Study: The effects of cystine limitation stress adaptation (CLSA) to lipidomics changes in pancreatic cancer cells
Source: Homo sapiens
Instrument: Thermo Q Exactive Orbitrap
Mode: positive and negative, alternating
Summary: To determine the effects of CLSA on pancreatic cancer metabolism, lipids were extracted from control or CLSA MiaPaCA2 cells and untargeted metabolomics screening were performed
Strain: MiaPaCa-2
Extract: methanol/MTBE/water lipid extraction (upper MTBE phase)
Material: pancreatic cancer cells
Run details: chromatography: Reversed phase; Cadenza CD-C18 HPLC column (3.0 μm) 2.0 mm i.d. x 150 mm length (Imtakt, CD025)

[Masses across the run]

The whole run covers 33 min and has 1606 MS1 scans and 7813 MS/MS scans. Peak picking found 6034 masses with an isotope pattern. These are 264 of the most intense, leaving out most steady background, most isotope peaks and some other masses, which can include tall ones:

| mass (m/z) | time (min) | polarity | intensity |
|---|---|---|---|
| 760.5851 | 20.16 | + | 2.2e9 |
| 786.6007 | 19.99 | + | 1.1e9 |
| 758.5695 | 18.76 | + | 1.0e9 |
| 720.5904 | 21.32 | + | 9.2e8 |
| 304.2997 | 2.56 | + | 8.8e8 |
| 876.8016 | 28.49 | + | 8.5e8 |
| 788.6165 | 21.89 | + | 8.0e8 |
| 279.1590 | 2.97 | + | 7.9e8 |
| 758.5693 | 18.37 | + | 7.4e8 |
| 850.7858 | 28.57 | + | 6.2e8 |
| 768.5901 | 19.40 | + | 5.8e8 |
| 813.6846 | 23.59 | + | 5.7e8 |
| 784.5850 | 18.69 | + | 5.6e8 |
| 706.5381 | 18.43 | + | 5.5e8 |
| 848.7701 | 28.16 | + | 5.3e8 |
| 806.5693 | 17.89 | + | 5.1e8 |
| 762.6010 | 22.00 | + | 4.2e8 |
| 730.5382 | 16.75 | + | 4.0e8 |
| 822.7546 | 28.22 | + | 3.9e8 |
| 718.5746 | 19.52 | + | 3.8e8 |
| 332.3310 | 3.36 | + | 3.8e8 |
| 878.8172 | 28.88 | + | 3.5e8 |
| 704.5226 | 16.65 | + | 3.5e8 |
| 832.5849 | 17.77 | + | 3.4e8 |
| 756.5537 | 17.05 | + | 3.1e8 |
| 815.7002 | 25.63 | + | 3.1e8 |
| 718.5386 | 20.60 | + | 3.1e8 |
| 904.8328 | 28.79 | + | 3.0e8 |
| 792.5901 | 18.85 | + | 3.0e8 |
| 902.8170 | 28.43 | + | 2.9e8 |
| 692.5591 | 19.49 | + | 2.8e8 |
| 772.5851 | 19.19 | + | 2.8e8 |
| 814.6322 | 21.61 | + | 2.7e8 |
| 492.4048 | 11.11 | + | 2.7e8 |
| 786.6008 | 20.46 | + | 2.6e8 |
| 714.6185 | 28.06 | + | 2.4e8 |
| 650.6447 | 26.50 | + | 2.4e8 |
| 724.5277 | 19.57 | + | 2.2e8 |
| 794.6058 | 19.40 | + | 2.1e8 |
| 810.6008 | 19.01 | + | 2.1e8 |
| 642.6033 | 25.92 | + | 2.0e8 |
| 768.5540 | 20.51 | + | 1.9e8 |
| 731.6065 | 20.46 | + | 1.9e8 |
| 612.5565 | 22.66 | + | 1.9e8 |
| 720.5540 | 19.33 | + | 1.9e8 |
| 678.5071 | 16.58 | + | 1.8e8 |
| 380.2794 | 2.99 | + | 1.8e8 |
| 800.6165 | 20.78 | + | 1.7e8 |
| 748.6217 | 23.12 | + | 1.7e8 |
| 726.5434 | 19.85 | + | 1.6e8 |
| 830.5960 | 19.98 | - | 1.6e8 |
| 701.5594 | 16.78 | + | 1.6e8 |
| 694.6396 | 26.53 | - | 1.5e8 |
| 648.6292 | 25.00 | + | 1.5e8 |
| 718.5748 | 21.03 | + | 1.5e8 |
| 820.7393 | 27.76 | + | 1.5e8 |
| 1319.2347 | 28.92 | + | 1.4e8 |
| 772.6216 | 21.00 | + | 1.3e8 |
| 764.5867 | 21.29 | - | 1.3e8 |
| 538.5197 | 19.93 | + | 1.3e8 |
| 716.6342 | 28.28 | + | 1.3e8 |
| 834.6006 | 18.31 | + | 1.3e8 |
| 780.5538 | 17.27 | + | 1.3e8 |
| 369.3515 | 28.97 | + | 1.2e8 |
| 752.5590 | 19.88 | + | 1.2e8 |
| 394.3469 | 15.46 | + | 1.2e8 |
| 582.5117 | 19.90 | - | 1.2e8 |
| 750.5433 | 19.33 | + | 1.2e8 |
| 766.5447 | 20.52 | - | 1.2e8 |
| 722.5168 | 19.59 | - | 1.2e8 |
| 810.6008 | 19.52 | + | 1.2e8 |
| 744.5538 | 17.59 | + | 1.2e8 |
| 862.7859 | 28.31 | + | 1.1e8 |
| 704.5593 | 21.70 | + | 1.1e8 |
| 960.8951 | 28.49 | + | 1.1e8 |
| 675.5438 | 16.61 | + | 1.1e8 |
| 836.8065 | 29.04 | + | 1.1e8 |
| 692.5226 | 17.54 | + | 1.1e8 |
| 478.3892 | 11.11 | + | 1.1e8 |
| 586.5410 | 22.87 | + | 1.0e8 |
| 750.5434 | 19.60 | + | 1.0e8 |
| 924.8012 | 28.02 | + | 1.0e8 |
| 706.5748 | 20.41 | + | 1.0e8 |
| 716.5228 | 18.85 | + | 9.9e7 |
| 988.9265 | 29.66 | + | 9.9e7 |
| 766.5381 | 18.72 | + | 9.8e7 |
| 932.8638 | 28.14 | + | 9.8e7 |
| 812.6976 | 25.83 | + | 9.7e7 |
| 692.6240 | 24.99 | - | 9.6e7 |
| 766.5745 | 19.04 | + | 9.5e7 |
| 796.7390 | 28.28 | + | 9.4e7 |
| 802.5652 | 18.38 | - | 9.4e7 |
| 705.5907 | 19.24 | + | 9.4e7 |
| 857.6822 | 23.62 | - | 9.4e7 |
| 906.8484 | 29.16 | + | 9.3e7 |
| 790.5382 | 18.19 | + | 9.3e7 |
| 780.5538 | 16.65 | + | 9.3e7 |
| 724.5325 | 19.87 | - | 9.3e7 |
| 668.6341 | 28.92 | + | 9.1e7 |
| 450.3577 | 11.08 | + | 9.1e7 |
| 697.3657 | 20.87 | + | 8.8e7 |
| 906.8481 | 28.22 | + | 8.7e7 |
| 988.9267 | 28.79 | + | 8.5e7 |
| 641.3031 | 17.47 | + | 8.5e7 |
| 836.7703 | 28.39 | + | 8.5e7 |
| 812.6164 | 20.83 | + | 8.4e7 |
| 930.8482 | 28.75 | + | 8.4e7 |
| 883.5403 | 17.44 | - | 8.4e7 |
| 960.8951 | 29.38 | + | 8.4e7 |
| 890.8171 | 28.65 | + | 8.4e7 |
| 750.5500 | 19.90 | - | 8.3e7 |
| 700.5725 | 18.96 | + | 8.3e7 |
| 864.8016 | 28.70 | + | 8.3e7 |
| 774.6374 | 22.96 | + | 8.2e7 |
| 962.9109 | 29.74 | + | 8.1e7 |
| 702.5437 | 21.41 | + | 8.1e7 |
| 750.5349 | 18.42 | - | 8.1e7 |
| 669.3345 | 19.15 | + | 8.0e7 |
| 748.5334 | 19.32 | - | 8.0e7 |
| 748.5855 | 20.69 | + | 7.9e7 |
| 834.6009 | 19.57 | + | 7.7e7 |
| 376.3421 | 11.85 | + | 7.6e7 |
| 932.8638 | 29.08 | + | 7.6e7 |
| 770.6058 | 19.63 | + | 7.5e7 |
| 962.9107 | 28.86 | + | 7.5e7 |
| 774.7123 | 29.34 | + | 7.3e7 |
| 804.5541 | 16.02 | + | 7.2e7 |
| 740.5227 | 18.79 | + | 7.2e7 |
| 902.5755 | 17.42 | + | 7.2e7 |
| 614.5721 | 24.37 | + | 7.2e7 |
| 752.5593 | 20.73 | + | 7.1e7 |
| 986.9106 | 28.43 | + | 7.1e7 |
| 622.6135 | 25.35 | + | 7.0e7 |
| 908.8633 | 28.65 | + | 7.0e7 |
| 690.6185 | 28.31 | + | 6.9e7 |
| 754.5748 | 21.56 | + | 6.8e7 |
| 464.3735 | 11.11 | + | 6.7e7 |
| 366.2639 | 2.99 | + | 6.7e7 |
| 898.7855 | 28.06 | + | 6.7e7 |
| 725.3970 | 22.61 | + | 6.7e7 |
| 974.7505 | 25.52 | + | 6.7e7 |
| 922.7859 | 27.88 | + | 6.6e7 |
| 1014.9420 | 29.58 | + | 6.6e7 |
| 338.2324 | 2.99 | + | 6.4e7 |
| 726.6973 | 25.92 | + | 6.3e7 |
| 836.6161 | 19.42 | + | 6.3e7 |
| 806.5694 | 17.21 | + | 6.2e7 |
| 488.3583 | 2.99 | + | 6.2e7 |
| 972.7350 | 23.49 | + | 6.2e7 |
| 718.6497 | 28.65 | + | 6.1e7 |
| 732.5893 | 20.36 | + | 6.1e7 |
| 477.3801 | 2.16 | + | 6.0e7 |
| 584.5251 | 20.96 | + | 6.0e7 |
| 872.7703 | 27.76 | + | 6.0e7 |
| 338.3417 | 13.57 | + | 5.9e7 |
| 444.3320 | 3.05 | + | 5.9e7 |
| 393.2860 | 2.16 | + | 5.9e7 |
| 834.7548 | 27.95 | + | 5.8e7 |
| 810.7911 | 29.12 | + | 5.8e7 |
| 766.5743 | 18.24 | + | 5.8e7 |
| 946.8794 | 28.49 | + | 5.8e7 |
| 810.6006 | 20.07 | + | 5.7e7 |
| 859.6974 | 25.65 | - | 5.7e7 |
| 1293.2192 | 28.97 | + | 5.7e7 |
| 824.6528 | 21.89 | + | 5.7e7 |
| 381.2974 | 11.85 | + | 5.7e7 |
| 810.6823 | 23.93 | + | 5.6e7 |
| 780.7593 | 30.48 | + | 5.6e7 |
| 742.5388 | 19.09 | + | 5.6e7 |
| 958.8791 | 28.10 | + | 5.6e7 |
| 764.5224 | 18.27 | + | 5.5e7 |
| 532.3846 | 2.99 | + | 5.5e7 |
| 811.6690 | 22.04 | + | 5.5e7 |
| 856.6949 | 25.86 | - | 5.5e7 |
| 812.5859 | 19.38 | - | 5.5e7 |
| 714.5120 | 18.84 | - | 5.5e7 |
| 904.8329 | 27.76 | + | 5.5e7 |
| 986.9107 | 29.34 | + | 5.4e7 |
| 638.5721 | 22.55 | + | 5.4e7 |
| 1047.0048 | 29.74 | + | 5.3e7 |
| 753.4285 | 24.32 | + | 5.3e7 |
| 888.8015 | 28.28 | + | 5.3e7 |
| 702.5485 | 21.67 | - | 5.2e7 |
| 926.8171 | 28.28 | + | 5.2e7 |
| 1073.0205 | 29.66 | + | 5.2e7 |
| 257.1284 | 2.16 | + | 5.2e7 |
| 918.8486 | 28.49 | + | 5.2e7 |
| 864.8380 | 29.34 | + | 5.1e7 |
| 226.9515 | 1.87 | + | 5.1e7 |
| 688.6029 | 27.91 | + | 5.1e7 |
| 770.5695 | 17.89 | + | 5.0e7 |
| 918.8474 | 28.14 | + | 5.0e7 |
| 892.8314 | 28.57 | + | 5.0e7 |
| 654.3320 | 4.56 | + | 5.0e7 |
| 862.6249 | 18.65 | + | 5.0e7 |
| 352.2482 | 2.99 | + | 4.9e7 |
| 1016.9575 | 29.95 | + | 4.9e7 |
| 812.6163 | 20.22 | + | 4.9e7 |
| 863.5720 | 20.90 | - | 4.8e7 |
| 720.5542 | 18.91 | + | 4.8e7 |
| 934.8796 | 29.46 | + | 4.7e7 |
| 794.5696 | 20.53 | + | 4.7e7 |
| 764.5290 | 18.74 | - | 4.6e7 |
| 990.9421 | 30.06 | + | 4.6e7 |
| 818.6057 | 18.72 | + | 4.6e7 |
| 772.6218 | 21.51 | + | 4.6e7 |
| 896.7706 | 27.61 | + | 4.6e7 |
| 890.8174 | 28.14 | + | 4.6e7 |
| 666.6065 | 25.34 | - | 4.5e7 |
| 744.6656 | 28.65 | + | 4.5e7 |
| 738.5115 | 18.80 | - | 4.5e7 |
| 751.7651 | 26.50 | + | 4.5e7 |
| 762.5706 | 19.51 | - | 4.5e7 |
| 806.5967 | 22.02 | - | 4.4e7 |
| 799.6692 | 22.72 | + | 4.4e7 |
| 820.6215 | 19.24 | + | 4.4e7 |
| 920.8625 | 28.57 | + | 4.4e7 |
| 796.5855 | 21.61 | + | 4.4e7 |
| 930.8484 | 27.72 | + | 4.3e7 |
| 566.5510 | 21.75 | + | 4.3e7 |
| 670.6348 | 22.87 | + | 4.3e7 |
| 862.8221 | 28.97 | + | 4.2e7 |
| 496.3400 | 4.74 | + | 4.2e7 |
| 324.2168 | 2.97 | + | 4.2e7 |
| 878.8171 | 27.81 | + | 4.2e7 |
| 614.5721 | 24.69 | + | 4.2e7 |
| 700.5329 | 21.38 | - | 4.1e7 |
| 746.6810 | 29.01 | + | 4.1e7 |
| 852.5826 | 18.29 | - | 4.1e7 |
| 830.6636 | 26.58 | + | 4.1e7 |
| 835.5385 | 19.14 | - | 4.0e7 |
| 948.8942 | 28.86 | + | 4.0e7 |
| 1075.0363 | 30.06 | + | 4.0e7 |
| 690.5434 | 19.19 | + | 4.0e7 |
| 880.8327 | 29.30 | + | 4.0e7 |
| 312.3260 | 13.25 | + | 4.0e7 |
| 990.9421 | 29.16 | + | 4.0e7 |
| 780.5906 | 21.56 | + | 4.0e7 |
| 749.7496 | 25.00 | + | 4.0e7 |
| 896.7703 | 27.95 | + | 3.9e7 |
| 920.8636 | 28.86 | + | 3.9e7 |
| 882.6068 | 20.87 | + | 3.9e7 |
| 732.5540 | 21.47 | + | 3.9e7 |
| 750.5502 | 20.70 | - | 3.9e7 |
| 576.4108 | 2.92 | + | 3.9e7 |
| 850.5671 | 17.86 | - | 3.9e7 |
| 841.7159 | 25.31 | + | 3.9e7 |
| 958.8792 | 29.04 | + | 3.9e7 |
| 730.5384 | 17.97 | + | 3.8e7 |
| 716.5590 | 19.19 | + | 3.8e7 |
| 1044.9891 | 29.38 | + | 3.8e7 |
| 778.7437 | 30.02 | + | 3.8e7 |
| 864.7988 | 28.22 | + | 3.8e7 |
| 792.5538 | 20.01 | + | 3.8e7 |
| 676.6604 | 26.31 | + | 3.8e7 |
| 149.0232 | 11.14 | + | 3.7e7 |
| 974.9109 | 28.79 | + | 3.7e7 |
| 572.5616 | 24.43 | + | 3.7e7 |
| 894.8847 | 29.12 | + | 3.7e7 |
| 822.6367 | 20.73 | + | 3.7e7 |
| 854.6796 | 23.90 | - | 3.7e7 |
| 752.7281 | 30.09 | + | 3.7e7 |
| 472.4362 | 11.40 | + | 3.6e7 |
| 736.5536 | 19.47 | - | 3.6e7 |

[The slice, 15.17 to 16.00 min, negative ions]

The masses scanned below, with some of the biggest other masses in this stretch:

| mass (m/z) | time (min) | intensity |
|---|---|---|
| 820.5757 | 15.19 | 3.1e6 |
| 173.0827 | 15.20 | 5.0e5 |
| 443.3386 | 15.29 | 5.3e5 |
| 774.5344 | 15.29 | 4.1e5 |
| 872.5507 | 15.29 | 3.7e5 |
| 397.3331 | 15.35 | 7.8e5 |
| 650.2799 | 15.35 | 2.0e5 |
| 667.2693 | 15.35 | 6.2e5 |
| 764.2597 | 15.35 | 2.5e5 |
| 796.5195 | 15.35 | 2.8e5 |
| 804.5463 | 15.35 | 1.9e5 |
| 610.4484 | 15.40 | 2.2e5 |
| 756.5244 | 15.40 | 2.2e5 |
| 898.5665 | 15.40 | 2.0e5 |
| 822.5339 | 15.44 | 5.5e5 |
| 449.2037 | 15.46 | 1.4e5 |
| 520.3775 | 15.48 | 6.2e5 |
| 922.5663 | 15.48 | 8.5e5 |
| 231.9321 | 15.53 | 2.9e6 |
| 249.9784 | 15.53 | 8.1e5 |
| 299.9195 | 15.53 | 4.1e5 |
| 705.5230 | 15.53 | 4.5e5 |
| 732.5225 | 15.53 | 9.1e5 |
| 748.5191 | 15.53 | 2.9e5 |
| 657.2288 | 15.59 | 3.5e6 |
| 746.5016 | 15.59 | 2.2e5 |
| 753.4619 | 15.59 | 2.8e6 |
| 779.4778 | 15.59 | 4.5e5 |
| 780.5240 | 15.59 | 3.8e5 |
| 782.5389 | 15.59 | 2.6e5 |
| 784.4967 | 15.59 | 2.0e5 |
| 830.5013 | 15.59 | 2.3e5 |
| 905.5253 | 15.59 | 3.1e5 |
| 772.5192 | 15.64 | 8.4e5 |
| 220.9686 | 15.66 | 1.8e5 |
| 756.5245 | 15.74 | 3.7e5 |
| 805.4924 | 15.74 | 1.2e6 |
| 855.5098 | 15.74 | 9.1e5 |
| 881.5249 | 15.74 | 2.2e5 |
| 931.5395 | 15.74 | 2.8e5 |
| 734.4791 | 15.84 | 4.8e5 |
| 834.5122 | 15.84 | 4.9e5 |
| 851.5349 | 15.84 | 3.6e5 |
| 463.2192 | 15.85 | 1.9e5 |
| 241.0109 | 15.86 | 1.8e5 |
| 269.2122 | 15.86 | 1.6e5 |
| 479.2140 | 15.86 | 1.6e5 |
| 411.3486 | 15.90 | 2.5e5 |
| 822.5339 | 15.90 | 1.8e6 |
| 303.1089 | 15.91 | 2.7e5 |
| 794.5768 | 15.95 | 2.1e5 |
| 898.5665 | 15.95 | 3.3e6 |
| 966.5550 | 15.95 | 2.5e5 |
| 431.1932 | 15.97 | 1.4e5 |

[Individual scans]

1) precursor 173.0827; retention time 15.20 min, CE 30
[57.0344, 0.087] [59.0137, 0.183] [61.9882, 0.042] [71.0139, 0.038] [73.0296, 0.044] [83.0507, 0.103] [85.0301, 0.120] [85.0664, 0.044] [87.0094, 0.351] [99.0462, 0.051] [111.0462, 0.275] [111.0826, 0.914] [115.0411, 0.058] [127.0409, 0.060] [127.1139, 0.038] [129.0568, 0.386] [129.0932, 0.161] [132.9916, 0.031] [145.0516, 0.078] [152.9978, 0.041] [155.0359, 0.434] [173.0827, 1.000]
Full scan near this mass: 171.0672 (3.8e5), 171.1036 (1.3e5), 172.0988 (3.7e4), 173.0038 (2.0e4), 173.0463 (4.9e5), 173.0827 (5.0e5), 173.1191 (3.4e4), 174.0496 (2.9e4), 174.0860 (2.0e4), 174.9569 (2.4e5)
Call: Likely formula C8H14O4 ([M-H]-, ion C8H13O4-).
Peaks:
- 57.0344: C3H5O-
- 59.0137: C2H3O2-
- 71.0139: C3H3O2-
- 73.0296: C3H5O2-
- 83.0507: C5H7O-
- 85.0301: C4H5O2-
- 85.0664: C5H9O-
- 87.0094: C3H3O3-
- 99.0462: C5H7O2-
- 111.0462: C6H7O2-
- 111.0826: C7H11O-
- 115.0411: C5H7O3-
- 127.0409: C6H7O3-
- 129.0568: C6H9O3-
- 129.0932: C7H13O2-
- 145.0516: C6H9O4-
- 173.0827: C8H13O4- (precursor)

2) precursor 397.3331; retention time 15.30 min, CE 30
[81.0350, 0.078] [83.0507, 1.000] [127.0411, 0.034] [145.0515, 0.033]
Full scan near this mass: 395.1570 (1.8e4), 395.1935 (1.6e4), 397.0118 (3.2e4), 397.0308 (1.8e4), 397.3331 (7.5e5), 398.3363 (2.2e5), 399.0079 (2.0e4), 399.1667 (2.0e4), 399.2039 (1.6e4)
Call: Likely formula C24H46O4 ([M-H]-, ion C24H45O4-).
Peaks:
- 81.0350: C5H5O-
- 83.0507: C5H7O-
Possible structures for C24H46O4 [M-H]- (probability):
- 7% 6-octadecoxy-6-oxohexanoic acid, CCCCCCCCCCCCCCCCCCOC(=O)CCCCC(=O)O
- 6% 6-(16-methylheptadecoxy)-6-oxohexanoic acid, CC(C)CCCCCCCCCCCCCCCOC(=O)CCCCC(=O)O
- 4% 6-(2-heptylundecoxy)-6-oxohexanoic acid, CCCCCCCCCC(CCCCCCC)COC(=O)CCCCC(=O)O
- 4% CC(CCC(COC(=O)CCCCC(=O)O)C(C)CC(C)(C)C)CC(C)(C)C
- 79% not listed

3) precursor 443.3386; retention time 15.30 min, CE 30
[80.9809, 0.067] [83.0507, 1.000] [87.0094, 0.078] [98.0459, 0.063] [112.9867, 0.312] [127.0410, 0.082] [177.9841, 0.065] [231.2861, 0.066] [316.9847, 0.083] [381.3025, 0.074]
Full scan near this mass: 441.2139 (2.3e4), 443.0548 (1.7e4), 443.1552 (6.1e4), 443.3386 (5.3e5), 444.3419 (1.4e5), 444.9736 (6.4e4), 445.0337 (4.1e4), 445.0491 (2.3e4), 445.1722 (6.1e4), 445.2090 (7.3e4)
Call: Appears at about the same time as scan 2, and together they fit one molecule, C24H46O4, as [M-H]- there and [M+HCOO]- here. The ion is then C25H47O6-.
Peaks:
- 83.0507: C5H7O-
- 87.0094: C3H3O3-
- 127.0410: C6H7O3-
- 381.3025: C23H41O4-

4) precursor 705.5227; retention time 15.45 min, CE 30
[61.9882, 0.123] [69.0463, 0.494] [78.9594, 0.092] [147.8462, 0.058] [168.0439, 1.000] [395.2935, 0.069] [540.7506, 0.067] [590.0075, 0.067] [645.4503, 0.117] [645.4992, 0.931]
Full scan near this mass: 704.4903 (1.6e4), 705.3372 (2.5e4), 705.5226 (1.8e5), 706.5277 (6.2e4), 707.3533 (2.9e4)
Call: SM 31:1;O2, C36H73N2O6P, [M+HCOO]-; sphingomyelin by its class-specific fragments.
Peaks:
- 69.0463: C3H5N2-
- 78.9594: O3P-
- 168.0439: C4H11NO4P-
- 645.4503: C35H66O8P-
- 645.4992: C35H70N2O6P-

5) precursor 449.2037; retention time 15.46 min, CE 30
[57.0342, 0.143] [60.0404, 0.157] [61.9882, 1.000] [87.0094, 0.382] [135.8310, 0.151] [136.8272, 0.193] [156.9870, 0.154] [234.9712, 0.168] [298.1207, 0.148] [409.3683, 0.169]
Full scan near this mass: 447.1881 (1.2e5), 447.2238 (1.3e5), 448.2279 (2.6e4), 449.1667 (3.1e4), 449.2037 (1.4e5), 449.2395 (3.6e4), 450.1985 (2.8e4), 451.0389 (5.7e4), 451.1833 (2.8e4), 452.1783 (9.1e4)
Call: By mass alone: 87.0094 C3H3O3-, 57.0342 C3H5O-.

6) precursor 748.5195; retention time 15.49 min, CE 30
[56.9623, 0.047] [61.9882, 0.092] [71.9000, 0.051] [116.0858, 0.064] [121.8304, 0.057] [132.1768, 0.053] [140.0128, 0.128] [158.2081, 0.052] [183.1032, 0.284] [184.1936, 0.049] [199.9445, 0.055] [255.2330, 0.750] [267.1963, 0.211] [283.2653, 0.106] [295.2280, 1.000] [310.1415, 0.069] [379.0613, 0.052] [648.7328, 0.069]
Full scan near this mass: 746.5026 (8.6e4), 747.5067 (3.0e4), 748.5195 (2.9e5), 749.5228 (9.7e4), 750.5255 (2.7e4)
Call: Candidate ion formulas, none certain: C39H74NO12-, score 0.13.

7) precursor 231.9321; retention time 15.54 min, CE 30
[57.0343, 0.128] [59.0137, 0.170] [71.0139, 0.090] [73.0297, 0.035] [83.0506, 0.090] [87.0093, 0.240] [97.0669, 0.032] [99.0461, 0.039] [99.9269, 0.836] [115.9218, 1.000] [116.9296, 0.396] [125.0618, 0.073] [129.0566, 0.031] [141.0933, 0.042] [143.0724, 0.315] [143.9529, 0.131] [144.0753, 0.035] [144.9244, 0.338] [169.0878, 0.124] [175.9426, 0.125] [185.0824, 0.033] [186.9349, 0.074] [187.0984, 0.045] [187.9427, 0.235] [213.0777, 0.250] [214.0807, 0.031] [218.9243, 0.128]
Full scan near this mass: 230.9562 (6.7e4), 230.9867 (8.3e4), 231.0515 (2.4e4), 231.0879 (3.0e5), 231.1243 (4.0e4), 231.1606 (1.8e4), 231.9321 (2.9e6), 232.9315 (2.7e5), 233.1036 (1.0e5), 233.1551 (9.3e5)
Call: Likely inorganic or metal-containing ion.

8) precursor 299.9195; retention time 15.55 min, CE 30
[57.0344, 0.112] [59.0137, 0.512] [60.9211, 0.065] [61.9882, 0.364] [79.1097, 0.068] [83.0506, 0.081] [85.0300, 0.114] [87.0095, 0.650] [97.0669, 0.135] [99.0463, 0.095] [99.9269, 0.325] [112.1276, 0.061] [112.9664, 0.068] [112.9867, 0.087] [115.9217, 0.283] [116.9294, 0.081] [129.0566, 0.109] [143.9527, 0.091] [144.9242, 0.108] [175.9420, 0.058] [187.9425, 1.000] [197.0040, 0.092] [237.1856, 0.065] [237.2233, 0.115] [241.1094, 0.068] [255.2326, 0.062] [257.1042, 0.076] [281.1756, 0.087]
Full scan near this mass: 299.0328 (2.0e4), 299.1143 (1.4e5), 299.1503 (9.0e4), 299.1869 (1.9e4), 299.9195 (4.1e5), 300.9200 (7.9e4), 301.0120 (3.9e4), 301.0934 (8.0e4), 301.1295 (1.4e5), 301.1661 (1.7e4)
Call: By mass alone: 87.0095 C3H3O3-, 85.0300 C4H5O2-, 83.0506 C5H7O-, 59.0137 C2H3O2-, 57.0344 C3H5O-.

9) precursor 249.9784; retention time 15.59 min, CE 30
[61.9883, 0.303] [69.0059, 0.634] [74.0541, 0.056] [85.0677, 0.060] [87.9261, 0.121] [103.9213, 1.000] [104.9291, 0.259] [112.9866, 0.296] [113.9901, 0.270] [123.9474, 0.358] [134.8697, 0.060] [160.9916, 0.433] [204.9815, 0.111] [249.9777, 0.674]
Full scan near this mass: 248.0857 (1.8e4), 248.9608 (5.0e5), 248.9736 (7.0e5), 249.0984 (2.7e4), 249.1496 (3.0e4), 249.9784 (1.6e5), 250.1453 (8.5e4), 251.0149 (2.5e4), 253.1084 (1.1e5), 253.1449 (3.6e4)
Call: Likely inorganic or metal-containing ion.

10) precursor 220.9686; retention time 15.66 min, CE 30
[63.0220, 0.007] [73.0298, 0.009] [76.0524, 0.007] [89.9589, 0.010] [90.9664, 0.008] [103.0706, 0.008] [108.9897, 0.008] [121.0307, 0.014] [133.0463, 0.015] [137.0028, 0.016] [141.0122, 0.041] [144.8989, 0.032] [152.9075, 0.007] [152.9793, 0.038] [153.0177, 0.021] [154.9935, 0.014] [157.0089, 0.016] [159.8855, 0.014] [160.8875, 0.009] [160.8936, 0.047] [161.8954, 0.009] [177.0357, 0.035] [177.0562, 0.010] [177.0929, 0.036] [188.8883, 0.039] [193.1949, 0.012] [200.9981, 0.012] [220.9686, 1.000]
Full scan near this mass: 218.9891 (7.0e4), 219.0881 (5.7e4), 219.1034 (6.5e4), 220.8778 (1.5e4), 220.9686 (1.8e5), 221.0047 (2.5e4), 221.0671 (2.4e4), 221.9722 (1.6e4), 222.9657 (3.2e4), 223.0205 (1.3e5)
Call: Mass differences fit SO3 to 141.0122.

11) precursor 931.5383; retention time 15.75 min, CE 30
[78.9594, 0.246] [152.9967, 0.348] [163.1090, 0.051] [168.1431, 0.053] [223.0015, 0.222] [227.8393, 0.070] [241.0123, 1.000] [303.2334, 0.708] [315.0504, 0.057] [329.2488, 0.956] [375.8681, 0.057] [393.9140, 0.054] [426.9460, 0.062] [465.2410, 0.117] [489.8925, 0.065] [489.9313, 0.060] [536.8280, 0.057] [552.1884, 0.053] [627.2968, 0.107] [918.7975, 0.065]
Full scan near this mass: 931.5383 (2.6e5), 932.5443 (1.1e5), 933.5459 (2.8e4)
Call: Lipid: PI 20:4_22:5 (C51H81O13P, [M-H]-).
Peaks:
- 78.9594: O3P-
- 152.9967: C3H6O5P-
- 223.0015: C6H8O7P-
- 241.0123: C6H10O8P-
- 303.2334: C20H31O2-
- 315.0504: C16H11O7-
- 329.2488: C22H33O2-
- 465.2410: C25H38O6P-
- 627.2968: C31H48O11P-

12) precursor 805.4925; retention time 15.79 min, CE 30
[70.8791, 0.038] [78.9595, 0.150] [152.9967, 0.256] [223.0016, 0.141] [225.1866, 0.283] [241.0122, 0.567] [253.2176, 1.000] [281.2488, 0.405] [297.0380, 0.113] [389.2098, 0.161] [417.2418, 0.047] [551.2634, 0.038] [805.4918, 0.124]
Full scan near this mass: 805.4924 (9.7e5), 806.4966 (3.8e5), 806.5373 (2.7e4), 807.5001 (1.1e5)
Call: Likely formula C41H75O13P ([M-H]-, ion C41H74O13P-). Class: Glycerophospholipids.
Peaks:
- 78.9595: O3P-
- 152.9967: C3H6O5P-
- 223.0016: C6H8O7P-
- 225.1866: C14H25O2-
- 241.0122: C6H10O8P-
- 253.2176: C16H29O2-
- 281.2488: C18H33O2-
- 297.0380: C9H14O9P-
- 389.2098: C19H34O6P-
- 417.2418: C21H38O6P-
- 805.4918: C41H74O13P- (precursor)

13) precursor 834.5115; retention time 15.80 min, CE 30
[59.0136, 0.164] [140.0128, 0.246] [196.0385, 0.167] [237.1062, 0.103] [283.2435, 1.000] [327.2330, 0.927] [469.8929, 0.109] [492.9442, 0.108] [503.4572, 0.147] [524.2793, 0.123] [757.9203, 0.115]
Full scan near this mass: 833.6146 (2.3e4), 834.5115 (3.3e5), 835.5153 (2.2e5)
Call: Level 3: PE 22:6_22:6 | C49H74NO8P | [M-H]-.
Peaks:
- 59.0136: C2H3O2-
- 140.0128: C2H7NO4P-
- 196.0385: C5H11NO5P-
- 283.2435: C21H31-
- 327.2330: C22H31O2-

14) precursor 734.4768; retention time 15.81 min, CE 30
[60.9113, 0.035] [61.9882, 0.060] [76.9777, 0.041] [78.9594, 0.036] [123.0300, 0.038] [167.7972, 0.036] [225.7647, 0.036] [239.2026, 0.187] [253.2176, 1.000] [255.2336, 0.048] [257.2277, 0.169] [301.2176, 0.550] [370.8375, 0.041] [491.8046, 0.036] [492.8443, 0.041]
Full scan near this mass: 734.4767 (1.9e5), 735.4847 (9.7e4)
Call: Likely formula C41H70NO8P ([M-H]-, ion C41H69NO8P-).
Peaks:
- 239.2026: C15H27O2-
- 253.2176: C16H29O2-
- 255.2336: C16H31O2-
- 257.2277: C19H29-
- 301.2176: C20H29O2-

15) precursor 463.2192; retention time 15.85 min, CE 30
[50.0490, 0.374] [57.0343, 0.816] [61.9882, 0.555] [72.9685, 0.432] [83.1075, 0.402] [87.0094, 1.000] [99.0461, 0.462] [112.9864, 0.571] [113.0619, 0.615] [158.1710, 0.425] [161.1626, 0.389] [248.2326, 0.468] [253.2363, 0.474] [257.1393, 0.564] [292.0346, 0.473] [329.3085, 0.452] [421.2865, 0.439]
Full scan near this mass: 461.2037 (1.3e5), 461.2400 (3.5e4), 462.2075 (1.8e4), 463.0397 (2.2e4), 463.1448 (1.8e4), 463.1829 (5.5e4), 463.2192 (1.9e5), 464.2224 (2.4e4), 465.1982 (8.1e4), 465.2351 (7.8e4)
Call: Ion formula probably C21H35O11-. Some main peaks are unassigned, so the spectrum may be mixed.

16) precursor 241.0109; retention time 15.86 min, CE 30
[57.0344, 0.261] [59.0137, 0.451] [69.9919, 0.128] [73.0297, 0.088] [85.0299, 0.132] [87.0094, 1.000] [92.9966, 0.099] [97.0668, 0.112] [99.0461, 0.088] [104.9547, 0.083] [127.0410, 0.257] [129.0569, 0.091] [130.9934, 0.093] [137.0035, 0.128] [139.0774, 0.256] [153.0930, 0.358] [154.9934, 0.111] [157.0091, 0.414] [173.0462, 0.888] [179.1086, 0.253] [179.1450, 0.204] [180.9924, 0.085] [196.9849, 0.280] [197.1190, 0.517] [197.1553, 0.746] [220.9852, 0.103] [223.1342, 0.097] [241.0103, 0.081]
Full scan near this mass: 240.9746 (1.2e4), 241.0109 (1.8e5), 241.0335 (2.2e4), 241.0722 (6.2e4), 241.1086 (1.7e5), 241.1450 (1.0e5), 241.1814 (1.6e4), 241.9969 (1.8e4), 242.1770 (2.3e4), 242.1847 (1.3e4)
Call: Ion formula probably C6H4F7O2-. The call may need more than this one scan. Some main peaks are unassigned, so the spectrum may be mixed. The spectrum may be mixed.

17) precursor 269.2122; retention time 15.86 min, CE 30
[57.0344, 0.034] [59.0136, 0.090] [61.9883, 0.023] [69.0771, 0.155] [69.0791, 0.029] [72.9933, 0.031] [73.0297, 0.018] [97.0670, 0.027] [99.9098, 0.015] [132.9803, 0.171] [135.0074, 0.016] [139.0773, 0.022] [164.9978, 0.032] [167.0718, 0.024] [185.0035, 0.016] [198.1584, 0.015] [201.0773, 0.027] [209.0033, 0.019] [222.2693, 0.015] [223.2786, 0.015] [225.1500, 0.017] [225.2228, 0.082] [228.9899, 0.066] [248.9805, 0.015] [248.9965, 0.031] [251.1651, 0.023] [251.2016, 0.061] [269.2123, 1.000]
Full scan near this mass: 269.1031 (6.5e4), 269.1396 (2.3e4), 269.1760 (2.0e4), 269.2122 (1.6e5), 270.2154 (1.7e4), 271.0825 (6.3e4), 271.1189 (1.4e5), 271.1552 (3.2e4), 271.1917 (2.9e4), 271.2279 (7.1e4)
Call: Ion formula probably C16H29O3-.

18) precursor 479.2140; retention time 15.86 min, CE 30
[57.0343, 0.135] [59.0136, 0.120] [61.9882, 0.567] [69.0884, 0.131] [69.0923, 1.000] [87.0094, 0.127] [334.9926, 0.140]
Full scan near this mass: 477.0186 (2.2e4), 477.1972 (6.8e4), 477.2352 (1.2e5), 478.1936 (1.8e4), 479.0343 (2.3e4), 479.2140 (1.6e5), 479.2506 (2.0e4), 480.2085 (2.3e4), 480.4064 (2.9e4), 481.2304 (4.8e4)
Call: By mass alone: 87.0094 C3H3O3-, 59.0136 C2H3O2-, 57.0343 C3H5O-.

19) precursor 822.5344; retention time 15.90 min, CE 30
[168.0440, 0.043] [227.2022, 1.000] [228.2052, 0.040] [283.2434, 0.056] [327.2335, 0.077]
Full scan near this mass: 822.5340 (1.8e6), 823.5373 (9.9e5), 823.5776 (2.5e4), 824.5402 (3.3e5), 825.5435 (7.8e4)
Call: A weak lead: PC 36:6, C44H76NO8P, [M+HCOO]-.
Peaks:
- 168.0440: C4H11NO4P-
- 227.2022: C14H27O2-
- 283.2434: C21H31-
- 327.2335: C22H31O2-

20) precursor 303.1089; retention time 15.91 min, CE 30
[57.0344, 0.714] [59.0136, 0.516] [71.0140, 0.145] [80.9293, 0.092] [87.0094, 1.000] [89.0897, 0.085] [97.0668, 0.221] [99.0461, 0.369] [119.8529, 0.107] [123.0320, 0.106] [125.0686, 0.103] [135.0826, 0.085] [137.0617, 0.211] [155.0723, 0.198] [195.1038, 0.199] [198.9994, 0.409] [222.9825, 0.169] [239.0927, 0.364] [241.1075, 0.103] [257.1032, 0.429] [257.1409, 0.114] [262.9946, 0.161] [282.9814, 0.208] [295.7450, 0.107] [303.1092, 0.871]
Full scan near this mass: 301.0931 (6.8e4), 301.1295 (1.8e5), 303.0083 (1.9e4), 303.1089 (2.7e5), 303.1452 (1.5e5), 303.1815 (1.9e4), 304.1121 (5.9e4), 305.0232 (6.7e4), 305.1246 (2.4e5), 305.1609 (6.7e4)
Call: Ion formula C13H19O8-; adduct and structure open.
Peaks:
- 57.0344: C3H5O-
- 59.0136: C2H3O2-
- 71.0140: C3H3O2-
- 87.0094: C3H3O3-
- 97.0668: C6H9O-
- 99.0461: C5H7O2-
- 135.0826: C9H11O-
- 137.0617: C8H9O2-
- 155.0723: C8H11O3-
- 195.1038: C11H15O3-
- 239.0927: C12H15O5-
- 241.1075: C12H17O5-
- 257.1032: C12H17O6-
- 303.1092: C13H19O8- (precursor)

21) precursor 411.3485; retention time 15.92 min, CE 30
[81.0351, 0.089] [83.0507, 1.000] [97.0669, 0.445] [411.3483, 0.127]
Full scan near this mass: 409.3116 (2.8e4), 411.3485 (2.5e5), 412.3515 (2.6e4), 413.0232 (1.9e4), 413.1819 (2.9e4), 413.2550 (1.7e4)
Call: Ion formula probably C25H47O4-.
Peaks:
- 81.0351: C5H5O-
- 83.0507: C5H7O-
- 97.0669: C6H9O-
- 411.3483: C25H47O4- (precursor)

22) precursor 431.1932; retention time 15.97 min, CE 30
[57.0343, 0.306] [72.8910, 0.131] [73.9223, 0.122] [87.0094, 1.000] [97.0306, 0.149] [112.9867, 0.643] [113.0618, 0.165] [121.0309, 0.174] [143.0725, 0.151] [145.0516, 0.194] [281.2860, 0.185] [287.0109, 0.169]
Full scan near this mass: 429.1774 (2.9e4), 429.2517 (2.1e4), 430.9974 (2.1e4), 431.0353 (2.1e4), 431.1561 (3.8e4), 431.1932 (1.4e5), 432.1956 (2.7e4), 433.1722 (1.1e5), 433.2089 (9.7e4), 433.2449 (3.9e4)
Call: By mass alone: 87.0094 C3H3O3-, 57.0343 C3H5O-.

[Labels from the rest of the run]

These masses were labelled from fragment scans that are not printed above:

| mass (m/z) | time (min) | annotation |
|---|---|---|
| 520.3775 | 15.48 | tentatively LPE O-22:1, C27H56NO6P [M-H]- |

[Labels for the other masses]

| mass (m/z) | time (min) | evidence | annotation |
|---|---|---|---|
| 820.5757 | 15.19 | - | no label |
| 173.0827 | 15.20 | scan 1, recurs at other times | probably C8H14O4 [M-H]- (perhaps background, or a peak's tail) |
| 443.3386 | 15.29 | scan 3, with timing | probably [M+HCOO]- of the molecule that gives 397.3331 (C24H46O4) |
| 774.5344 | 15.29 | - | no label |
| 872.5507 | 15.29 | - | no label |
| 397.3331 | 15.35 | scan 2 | probably C24H46O4 [M-H]- |
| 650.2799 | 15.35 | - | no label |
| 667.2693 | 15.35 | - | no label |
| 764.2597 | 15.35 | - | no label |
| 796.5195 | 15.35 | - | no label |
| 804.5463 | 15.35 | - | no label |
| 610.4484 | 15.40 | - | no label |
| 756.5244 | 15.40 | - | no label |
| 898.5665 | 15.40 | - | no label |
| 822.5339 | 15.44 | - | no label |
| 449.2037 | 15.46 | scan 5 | no label |
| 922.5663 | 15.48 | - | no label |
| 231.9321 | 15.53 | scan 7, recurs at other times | probably an inorganic or metal-containing ion (perhaps background, or a peak's tail) |
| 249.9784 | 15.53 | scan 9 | probably an inorganic or metal-containing ion |
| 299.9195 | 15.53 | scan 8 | no label |
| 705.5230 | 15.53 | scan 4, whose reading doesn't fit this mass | no label |
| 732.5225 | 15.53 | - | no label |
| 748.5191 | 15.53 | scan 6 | no label |
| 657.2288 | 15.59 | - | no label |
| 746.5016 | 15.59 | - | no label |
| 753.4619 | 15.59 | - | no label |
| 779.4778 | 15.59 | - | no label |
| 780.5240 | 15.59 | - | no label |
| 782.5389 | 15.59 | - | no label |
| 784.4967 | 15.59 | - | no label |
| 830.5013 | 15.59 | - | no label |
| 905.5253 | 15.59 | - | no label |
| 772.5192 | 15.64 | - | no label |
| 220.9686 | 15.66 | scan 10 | no label |
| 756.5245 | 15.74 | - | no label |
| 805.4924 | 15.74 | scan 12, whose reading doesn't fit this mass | no label |
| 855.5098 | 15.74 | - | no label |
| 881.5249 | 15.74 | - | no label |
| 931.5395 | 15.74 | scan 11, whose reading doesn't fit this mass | no label |
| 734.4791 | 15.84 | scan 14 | probably C41H70NO8P [M-H]- |
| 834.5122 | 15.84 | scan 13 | PE 22:6_22:6, C49H74NO8P [M-H]- |
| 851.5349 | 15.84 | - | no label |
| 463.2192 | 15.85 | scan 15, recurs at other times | tentatively C21H35O11- (the spectrum may be mixed) (perhaps background, or a peak's tail) |
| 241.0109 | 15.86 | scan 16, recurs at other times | tentatively C6H4F7O2- (the spectrum may be mixed) (perhaps background, or a peak's tail) |
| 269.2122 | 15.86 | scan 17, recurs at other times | tentatively C16H29O3- (perhaps background, or a peak's tail) |
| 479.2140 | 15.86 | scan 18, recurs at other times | no label (perhaps background, or a peak's tail) |
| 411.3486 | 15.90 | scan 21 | tentatively C25H47O4- |
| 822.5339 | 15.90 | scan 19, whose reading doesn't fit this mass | no label |
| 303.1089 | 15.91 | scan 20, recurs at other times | C13H19O8- (perhaps background, or a peak's tail) |
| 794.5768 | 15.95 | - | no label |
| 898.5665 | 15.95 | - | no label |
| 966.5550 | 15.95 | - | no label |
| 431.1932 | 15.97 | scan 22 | no label |

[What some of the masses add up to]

- At 15.35 min, 2 masses probably come from one molecule, C24H46O4: 397.3331 [M-H]- and 443.3386 [M+HCOO]-.